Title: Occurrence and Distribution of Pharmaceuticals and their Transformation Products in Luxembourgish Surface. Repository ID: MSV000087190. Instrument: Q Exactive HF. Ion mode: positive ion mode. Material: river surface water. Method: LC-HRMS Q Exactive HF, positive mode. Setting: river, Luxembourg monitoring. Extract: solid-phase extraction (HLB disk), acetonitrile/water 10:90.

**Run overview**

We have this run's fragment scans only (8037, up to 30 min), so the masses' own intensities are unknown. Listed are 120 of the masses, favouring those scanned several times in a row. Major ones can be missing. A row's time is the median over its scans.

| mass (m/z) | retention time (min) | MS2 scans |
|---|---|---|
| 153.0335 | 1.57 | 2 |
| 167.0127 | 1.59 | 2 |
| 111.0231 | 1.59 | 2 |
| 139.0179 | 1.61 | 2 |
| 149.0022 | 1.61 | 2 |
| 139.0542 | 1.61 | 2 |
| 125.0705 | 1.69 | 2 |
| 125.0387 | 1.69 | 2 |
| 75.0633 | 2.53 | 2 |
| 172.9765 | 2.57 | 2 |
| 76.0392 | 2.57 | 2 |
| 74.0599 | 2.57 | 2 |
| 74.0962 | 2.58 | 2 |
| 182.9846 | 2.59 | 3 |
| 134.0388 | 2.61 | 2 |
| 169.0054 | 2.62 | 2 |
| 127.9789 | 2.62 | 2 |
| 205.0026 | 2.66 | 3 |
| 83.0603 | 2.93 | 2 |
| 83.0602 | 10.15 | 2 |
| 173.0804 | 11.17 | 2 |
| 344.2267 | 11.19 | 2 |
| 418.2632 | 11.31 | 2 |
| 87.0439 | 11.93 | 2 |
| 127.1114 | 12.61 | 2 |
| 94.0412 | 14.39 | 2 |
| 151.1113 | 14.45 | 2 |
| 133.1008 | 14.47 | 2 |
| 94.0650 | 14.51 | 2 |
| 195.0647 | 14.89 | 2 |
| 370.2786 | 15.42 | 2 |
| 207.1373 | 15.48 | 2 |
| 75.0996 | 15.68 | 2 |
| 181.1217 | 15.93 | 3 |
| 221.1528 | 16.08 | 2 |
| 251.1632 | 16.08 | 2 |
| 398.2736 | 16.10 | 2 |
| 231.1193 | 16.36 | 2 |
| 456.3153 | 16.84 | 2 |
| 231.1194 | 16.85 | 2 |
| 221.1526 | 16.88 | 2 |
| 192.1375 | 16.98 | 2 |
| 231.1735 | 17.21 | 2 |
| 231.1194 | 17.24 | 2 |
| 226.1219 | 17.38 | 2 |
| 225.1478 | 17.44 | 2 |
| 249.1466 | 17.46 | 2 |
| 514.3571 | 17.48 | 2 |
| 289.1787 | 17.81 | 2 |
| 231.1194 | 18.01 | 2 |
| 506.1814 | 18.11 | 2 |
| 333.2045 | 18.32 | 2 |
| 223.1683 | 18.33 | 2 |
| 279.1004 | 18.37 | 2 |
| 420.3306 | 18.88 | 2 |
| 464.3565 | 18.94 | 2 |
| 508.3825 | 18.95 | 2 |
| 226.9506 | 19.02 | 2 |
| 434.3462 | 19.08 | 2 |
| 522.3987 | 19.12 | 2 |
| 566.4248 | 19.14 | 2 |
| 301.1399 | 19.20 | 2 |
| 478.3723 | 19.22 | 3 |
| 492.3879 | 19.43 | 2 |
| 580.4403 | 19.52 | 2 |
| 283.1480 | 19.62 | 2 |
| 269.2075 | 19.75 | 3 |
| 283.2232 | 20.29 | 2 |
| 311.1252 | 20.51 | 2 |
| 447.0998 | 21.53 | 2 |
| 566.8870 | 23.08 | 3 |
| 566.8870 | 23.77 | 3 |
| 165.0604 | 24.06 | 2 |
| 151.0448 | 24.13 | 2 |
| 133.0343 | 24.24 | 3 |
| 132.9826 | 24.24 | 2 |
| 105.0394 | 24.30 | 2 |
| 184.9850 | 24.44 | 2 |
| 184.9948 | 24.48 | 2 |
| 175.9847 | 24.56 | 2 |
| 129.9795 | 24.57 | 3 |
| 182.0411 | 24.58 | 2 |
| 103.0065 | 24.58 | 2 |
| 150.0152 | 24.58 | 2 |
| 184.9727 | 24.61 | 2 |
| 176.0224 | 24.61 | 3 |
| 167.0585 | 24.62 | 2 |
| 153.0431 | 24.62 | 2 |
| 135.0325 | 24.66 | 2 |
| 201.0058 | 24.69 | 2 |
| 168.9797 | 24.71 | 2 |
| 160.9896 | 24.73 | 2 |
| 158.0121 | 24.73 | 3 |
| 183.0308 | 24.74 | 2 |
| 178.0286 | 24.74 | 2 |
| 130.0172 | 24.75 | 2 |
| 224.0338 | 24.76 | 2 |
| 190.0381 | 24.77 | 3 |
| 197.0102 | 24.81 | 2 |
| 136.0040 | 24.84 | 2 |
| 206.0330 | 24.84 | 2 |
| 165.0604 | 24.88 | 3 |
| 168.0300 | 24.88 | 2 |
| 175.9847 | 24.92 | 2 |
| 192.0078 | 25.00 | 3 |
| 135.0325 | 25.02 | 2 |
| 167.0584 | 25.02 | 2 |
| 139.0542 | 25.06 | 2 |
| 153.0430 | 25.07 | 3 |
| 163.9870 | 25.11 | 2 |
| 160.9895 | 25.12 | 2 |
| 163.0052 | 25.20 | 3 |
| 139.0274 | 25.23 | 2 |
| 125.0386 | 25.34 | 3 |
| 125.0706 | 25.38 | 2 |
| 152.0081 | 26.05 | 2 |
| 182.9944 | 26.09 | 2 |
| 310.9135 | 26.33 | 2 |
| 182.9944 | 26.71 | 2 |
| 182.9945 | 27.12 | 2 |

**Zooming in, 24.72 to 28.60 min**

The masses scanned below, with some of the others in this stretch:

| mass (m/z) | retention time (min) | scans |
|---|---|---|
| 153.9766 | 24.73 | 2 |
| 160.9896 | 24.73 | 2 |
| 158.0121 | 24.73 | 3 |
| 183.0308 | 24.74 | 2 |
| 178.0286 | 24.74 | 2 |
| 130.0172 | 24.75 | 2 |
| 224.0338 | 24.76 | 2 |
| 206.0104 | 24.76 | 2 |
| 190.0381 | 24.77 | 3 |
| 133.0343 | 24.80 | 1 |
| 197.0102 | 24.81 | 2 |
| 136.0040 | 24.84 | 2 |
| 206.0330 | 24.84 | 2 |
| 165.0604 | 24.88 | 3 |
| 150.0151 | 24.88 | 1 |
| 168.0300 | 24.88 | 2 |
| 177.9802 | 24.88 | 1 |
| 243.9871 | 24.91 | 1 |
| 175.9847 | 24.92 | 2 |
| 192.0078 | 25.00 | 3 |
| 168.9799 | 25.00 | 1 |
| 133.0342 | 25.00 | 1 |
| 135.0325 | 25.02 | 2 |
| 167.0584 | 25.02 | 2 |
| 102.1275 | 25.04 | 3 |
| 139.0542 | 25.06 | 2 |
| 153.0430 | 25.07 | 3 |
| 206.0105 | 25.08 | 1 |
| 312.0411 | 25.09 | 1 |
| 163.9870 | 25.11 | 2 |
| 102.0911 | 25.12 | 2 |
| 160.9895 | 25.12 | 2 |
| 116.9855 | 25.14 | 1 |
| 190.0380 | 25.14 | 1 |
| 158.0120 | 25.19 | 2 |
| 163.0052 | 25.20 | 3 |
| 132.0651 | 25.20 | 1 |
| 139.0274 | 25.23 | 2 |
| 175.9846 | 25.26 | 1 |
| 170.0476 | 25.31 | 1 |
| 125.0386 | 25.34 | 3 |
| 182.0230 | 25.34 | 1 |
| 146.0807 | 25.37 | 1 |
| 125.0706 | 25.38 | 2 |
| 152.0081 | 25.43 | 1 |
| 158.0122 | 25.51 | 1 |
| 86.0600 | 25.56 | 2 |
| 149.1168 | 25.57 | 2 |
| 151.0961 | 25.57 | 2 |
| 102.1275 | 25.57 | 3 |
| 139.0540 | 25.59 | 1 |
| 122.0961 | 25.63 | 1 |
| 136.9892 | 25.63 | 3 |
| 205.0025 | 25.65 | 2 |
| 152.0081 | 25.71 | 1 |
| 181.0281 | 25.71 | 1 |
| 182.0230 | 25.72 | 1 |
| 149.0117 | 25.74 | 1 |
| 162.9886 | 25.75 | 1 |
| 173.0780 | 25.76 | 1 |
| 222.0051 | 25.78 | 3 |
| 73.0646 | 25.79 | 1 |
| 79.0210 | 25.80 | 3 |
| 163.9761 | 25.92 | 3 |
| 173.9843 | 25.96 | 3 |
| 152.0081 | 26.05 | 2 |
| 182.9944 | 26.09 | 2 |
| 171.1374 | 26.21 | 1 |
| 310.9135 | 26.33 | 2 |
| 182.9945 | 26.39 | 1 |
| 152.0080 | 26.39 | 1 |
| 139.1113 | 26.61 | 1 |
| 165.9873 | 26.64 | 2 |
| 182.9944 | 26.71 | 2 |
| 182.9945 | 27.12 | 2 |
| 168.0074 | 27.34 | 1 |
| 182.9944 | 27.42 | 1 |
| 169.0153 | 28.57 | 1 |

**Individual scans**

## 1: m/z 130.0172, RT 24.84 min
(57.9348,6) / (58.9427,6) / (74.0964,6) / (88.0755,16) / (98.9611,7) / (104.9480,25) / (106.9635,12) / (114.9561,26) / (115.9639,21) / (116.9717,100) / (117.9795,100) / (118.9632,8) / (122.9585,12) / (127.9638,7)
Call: Reads as inorganic or metal-containing ion. (p = 0.80)

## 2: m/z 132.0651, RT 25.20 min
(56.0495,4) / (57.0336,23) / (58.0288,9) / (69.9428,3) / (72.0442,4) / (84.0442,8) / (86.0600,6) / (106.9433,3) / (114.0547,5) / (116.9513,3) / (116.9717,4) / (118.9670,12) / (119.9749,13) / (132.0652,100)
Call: The ion is C5H10NO3+. (p = 0.99).
Structure candidates for C5H9NO3 [M+H]+, most likely first: [2-(hydroxymethyl)-4,5-dihydro-1,3-oxazol-4-yl]methanol, OCC1=NC(CO)CO1 14%; 2-(hydroxymethyl)-3,4-dihydro-2H-pyrrole-3,4-diol, OCC1N=CC(O)C1O 10%; [4-(hydroxymethyl)-5H-1,3-oxazol-4-yl]methanol, OCC1(CO)COC=N1 5%; something else 71%
Assigned peaks: 56.0495 C3H6N+ (loss of C2H4O3); 57.0336 C3H5O+ (loss of C2H5NO2); 58.0288 C2H4NO+ (loss of C3H6O2); 72.0442 C3H6NO+ (loss of C2H4O2); 84.0442 C4H6NO+ (loss of CH4O2); 86.0600 C4H8NO+ (loss of CH2O2); 114.0547 C5H8NO2+ (loss of H2O); 132.0652 C5H10NO3+ (precursor)

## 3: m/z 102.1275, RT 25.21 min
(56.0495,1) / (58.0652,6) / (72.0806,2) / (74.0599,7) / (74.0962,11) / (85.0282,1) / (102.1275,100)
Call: C6H16N+; most likely C6H15N as [M+H]+. No structure assigned. (p = 0.95). Class: Organonitrogen compounds.
Structure candidates for C6H15N [M+H]+, most likely first: Triethylamine, CCN(CC)CC 43%; something else 57%
Assigned peaks: 58.0652 C3H8N+ (loss of C3H8); 72.0806 C4H10N+ (loss of C2H6); 74.0962 C4H12N+ (loss of C2H4); 102.1275 C6H16N+ (precursor)

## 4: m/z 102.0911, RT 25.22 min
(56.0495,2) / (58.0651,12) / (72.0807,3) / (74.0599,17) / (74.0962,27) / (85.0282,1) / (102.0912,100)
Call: The ion is C5H12NO+. (p = 1.00).
Assigned peaks: 56.0495 C3H6N+ (loss of C2H6O); 58.0651 C3H8N+ (loss of C2H4O); 72.0807 C4H10N+ (loss of CH2O); 74.0599 C3H8NO+ (loss of C2H4); 74.0962 C4H12N+ (loss of CO); 102.0912 C5H12NO+ (precursor)

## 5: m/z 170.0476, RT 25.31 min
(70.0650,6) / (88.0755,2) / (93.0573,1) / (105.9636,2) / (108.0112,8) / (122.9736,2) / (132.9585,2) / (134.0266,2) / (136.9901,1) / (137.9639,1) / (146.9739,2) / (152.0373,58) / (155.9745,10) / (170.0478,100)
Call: [M+H]+ of C4H11NO4S; best candidate, uncertain: 2-(2-hydroxyethylamino)ethanesulfonic acid, O=S(=O)(O)CCNCCO. This spectrum alone may not be enough to confirm it. (p = 0.52).
Structure candidates for C4H11NO4S [M+H]+, most likely first: 2-(2-hydroxyethylamino)ethanesulfonic acid, O=S(=O)(O)CCNCCO 52%; something else 48%
Assigned peaks: 70.0650 C4H8N+; 108.0112 C2H6NO2S+ (loss of C2H6O2); 152.0373 C4H10NO3S+ (loss of H2O); 170.0478 C4H12NO4S+ (precursor)

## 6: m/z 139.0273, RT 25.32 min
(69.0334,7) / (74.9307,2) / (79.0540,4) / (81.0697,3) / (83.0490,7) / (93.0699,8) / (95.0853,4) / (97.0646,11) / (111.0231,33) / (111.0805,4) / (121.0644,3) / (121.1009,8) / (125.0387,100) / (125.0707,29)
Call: Small ions: 69.0334 C4H5O+. No confident formula. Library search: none.

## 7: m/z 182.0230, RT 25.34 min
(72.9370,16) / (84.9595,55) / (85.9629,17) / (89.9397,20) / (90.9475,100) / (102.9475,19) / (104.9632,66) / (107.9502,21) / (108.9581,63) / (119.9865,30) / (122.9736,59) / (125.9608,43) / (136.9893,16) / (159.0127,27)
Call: Reads as inorganic or metal-containing ion. (p = 0.80)

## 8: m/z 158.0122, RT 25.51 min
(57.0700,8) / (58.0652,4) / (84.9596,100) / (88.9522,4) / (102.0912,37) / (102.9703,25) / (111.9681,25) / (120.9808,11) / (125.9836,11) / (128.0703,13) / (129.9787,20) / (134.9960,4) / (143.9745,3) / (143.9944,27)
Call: No confident formula. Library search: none.

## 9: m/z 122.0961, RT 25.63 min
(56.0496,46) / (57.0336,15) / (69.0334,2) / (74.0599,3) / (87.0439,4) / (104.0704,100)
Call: The ion is C8H12N+.

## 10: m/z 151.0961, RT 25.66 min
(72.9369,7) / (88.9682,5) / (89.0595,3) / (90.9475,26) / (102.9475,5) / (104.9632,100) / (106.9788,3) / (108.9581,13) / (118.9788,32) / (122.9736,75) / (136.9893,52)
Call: C6H15O4+; most likely C6H14O4 as [M+H]+. No structure assigned. Some main peaks are unassigned, so the spectrum may be mixed.

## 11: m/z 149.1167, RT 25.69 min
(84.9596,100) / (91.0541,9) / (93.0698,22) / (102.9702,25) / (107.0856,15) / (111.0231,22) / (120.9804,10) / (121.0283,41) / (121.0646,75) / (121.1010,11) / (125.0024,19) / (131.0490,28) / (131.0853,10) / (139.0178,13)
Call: No confident formula. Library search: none.

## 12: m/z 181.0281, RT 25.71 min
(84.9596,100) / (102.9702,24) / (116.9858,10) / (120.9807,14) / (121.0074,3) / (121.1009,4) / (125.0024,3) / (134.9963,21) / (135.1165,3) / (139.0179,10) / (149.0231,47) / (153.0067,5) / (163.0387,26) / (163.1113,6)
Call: Reads as calcium adduct ion (CaC6H9N2O2+). A better scan would help confirm this. (p = 0.69)

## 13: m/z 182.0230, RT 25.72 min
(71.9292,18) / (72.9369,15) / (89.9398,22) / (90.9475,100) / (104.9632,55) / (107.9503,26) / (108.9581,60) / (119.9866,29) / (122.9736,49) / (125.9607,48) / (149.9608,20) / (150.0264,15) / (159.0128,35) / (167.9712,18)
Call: Reads as inorganic or metal-containing ion. (p = 0.80)

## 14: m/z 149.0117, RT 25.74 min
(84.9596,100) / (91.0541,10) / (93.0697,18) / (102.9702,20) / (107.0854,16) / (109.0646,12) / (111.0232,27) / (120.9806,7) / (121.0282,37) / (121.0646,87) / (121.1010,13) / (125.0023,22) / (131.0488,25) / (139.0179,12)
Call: Reads as inorganic or metal-containing ion. A better scan would help confirm this. (p = 0.78)

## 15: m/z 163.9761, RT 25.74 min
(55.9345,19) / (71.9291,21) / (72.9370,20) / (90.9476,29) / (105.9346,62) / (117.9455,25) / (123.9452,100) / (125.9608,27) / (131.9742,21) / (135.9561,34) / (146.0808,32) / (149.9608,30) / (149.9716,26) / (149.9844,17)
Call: Reads as inorganic or metal-containing ion. (p = 0.80)

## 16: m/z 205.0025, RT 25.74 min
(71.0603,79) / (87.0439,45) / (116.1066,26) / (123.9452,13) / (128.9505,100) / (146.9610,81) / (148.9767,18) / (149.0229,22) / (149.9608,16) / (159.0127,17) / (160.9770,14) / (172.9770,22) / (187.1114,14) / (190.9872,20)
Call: Reads as iron adduct ion (FeC5H11NO4+). (p = 0.91)

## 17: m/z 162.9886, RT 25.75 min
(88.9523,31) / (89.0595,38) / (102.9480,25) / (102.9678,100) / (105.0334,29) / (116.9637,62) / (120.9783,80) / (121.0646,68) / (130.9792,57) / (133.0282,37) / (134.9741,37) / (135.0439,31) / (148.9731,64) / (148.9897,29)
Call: Reads as inorganic or metal-containing ion. A better scan would help confirm this. (p = 0.78)

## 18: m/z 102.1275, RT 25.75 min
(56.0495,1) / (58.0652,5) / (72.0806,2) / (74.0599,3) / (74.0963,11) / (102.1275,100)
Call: [M+H]+ of C6H15N, probably Triethylamine, CCN(CC)CC. (p = 0.77). Class: Organonitrogen compounds.
Structure candidates for C6H15N [M+H]+, most likely first: Triethylamine, CCN(CC)CC 77%; something else 23%
Assigned peaks: 58.0652 C3H8N+ (loss of C3H8); 72.0806 C4H10N+ (loss of C2H6); 74.0963 C4H12N+ (loss of C2H4); 102.1275 C6H16N+ (precursor)

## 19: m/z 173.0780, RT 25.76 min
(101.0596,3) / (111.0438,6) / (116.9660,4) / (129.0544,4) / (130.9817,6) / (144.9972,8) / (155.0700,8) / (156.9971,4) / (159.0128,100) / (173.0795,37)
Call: Ion formula probably C6H14NaO4+. Another ion of the same compound would help confirm this. Some main peaks are unassigned, so the spectrum may be mixed.

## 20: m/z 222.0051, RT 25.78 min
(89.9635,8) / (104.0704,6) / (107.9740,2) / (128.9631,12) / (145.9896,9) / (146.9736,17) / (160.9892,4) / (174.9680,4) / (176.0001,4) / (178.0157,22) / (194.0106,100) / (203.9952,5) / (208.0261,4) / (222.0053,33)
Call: Reads as iron adduct ion (FeC5H12NO5+). (p = 0.96)

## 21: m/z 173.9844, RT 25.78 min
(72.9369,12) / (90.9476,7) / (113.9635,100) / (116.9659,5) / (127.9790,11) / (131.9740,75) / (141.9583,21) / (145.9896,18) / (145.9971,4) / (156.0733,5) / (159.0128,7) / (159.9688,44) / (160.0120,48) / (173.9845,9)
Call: Reads as inorganic or metal-containing ion. (p = 0.80)

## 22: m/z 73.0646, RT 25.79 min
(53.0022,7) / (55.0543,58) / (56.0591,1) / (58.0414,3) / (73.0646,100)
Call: C4H9O+; most likely C4H8O as [M+H]+. No structure assigned. (p = 0.94). Class: Organooxygen compounds.
Structure candidates for C4H8O [M+H]+, most likely first: Butanone, CCC(C)=O 47%; 2-methylpropanal, CC(C)C=O 11%; something else 42%
Assigned peaks: 55.0543 C4H7+ (loss of H2O); 73.0646 C4H9O+ (precursor)

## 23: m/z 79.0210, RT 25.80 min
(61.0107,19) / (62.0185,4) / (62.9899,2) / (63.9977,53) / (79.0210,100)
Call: [M+H]+ of C2H6OS: Dimethyl sulfoxide, C[S+](C)[O-]. (p = 0.90).
Structure candidates for C2H6OS [M+H]+, most likely first: Dimethyl sulfoxide, C[S+](C)[O-] 90%; something else 10%
Assigned peaks: 61.0107 C2H5S+ (loss of H2O); 79.0210 C2H7OS+ (precursor)

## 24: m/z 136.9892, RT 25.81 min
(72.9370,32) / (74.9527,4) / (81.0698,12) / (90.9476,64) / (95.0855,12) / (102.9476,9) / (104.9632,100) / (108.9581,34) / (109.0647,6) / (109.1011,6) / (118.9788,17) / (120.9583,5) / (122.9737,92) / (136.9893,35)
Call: Reads as inorganic or metal-containing ion. (p = 0.80)

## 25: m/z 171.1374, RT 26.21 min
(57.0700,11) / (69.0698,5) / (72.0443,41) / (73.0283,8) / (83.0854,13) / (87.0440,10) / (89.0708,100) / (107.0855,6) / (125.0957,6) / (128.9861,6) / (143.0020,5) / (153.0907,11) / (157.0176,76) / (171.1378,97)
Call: C10H19O2+; most likely C10H18O2 as [M+H]+. No structure assigned.

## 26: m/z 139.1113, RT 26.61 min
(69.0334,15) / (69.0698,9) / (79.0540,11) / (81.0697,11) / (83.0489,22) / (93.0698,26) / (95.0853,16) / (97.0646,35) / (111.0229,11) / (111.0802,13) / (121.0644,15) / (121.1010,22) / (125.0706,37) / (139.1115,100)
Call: The ion is C9H15O+. (p = 0.99).
Assigned peaks: 69.0334 C4H5O+ (loss of C5H10); 69.0698 C5H9+ (loss of C4H6O); 79.0540 C6H7+ (loss of C3H8O); 81.0697 C6H9+ (loss of C3H6O); 83.0489 C5H7O+ (loss of C4H8); 93.0698 C7H9+ (loss of C2H6O); 95.0853 C7H11+ (loss of C2H4O); 97.0646 C6H9O+ (loss of C3H6); 111.0802 C7H11O+ (loss of C2H4); 121.1010 C9H13+ (loss of H2O); 139.1115 C9H15O+ (precursor)

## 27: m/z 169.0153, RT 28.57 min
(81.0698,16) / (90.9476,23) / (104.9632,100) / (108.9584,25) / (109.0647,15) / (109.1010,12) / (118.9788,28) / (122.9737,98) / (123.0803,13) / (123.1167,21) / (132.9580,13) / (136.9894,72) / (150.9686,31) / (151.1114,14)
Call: Reads as iron adduct ion (FeC3H13O4+). (p = 0.97)

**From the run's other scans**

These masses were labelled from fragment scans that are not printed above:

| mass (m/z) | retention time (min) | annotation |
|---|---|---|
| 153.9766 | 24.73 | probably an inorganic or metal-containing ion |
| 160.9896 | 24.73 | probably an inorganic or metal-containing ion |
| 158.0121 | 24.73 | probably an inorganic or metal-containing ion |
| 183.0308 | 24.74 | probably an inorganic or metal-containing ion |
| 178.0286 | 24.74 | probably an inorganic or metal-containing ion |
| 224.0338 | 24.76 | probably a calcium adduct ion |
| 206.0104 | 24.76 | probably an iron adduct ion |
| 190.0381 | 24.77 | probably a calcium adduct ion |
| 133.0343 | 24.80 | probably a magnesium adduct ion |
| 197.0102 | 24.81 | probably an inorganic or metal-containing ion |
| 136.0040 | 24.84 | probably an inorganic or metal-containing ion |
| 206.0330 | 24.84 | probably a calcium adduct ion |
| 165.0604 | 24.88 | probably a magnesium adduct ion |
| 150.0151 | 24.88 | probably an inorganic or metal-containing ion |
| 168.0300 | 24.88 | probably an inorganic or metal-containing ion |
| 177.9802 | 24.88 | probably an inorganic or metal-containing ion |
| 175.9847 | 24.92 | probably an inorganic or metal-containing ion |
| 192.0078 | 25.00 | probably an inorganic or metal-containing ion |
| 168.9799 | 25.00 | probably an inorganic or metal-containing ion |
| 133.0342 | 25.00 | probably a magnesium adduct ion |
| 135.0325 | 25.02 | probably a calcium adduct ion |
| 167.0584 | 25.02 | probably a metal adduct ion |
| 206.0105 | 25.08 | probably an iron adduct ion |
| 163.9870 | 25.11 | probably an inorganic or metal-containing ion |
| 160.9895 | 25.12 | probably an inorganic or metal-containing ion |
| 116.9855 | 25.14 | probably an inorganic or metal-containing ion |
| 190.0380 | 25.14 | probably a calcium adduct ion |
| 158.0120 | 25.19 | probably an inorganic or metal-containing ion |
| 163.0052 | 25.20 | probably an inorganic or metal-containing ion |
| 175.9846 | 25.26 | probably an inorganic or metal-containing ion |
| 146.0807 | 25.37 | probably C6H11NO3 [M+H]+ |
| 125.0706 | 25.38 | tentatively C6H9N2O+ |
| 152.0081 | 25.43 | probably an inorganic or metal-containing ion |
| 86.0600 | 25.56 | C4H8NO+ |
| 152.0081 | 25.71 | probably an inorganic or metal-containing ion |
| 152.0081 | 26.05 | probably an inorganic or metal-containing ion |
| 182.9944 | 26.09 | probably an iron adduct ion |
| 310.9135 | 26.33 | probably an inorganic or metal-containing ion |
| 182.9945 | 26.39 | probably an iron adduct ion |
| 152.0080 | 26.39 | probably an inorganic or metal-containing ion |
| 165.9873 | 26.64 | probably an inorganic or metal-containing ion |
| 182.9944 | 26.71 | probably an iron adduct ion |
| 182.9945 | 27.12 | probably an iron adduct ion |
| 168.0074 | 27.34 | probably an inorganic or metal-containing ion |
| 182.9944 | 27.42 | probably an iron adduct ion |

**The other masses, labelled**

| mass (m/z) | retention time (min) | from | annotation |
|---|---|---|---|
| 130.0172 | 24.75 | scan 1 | probably an inorganic or metal-containing ion |
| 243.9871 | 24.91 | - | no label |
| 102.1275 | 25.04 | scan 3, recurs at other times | probably C6H15N [M+H]+ (perhaps background, or a peak's tail) |
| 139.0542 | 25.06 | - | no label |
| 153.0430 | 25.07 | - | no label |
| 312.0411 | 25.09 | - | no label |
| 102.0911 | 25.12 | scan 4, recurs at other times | C5H12NO+ (perhaps background, or a peak's tail) |
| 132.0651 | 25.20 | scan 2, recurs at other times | C5H10NO3+ (perhaps background, or a peak's tail) |
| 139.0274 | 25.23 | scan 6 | no label |
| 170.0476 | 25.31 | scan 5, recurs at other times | tentatively 2-(2-hydroxyethylamino)ethanesulfonic acid, C4H11NO4S [M+H]+ (perhaps background, or a peak's tail) |
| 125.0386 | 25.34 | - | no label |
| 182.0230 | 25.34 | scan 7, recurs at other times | probably an inorganic or metal-containing ion (perhaps background, or a peak's tail) |
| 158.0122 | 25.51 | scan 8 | no label |
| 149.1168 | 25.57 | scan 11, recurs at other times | no label (perhaps background, or a peak's tail) |
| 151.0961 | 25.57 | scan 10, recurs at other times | probably C6H14O4 [M+H]+ (the spectrum may be mixed) (perhaps background, or a peak's tail) |
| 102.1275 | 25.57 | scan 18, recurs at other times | likely Triethylamine, C6H15N [M+H]+, usually a lab contaminant (perhaps background, or a peak's tail) |
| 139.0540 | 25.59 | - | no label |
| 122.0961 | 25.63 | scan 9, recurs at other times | probably C8H12N+ (perhaps background, or a peak's tail) |
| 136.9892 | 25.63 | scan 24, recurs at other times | probably an inorganic or metal-containing ion (perhaps background, or a peak's tail) |
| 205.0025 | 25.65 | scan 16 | probably an iron adduct ion |
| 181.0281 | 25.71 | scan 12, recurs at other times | probably a calcium adduct ion (perhaps background, or a peak's tail) |
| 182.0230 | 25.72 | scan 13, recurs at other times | probably an inorganic or metal-containing ion (perhaps background, or a peak's tail) |
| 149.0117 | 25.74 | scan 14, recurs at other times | probably an inorganic or metal-containing ion (perhaps background, or a peak's tail) |
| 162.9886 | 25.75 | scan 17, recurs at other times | probably an inorganic or metal-containing ion (perhaps background, or a peak's tail) |
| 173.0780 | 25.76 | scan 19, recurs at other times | tentatively C6H14NaO4+ (the spectrum may be mixed) (perhaps background, or a peak's tail) |
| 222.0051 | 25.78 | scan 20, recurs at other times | probably an iron adduct ion (perhaps background, or a peak's tail) |
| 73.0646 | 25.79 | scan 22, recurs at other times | probably C4H8O [M+H]+ (perhaps background, or a peak's tail) |
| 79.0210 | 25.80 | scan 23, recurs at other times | Dimethyl sulfoxide, C2H6OS [M+H]+, usually a lab contaminant (perhaps background, or a peak's tail) |
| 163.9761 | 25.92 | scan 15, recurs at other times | probably an inorganic or metal-containing ion (perhaps background, or a peak's tail) |
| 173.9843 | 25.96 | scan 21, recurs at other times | probably an inorganic or metal-containing ion (perhaps background, or a peak's tail) |
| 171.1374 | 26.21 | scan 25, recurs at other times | probably C10H18O2 [M+H]+ (perhaps background, or a peak's tail) |
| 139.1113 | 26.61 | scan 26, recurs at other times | C9H15O+ (perhaps background, or a peak's tail) |
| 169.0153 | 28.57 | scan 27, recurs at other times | probably an iron adduct ion (perhaps background, or a peak's tail) |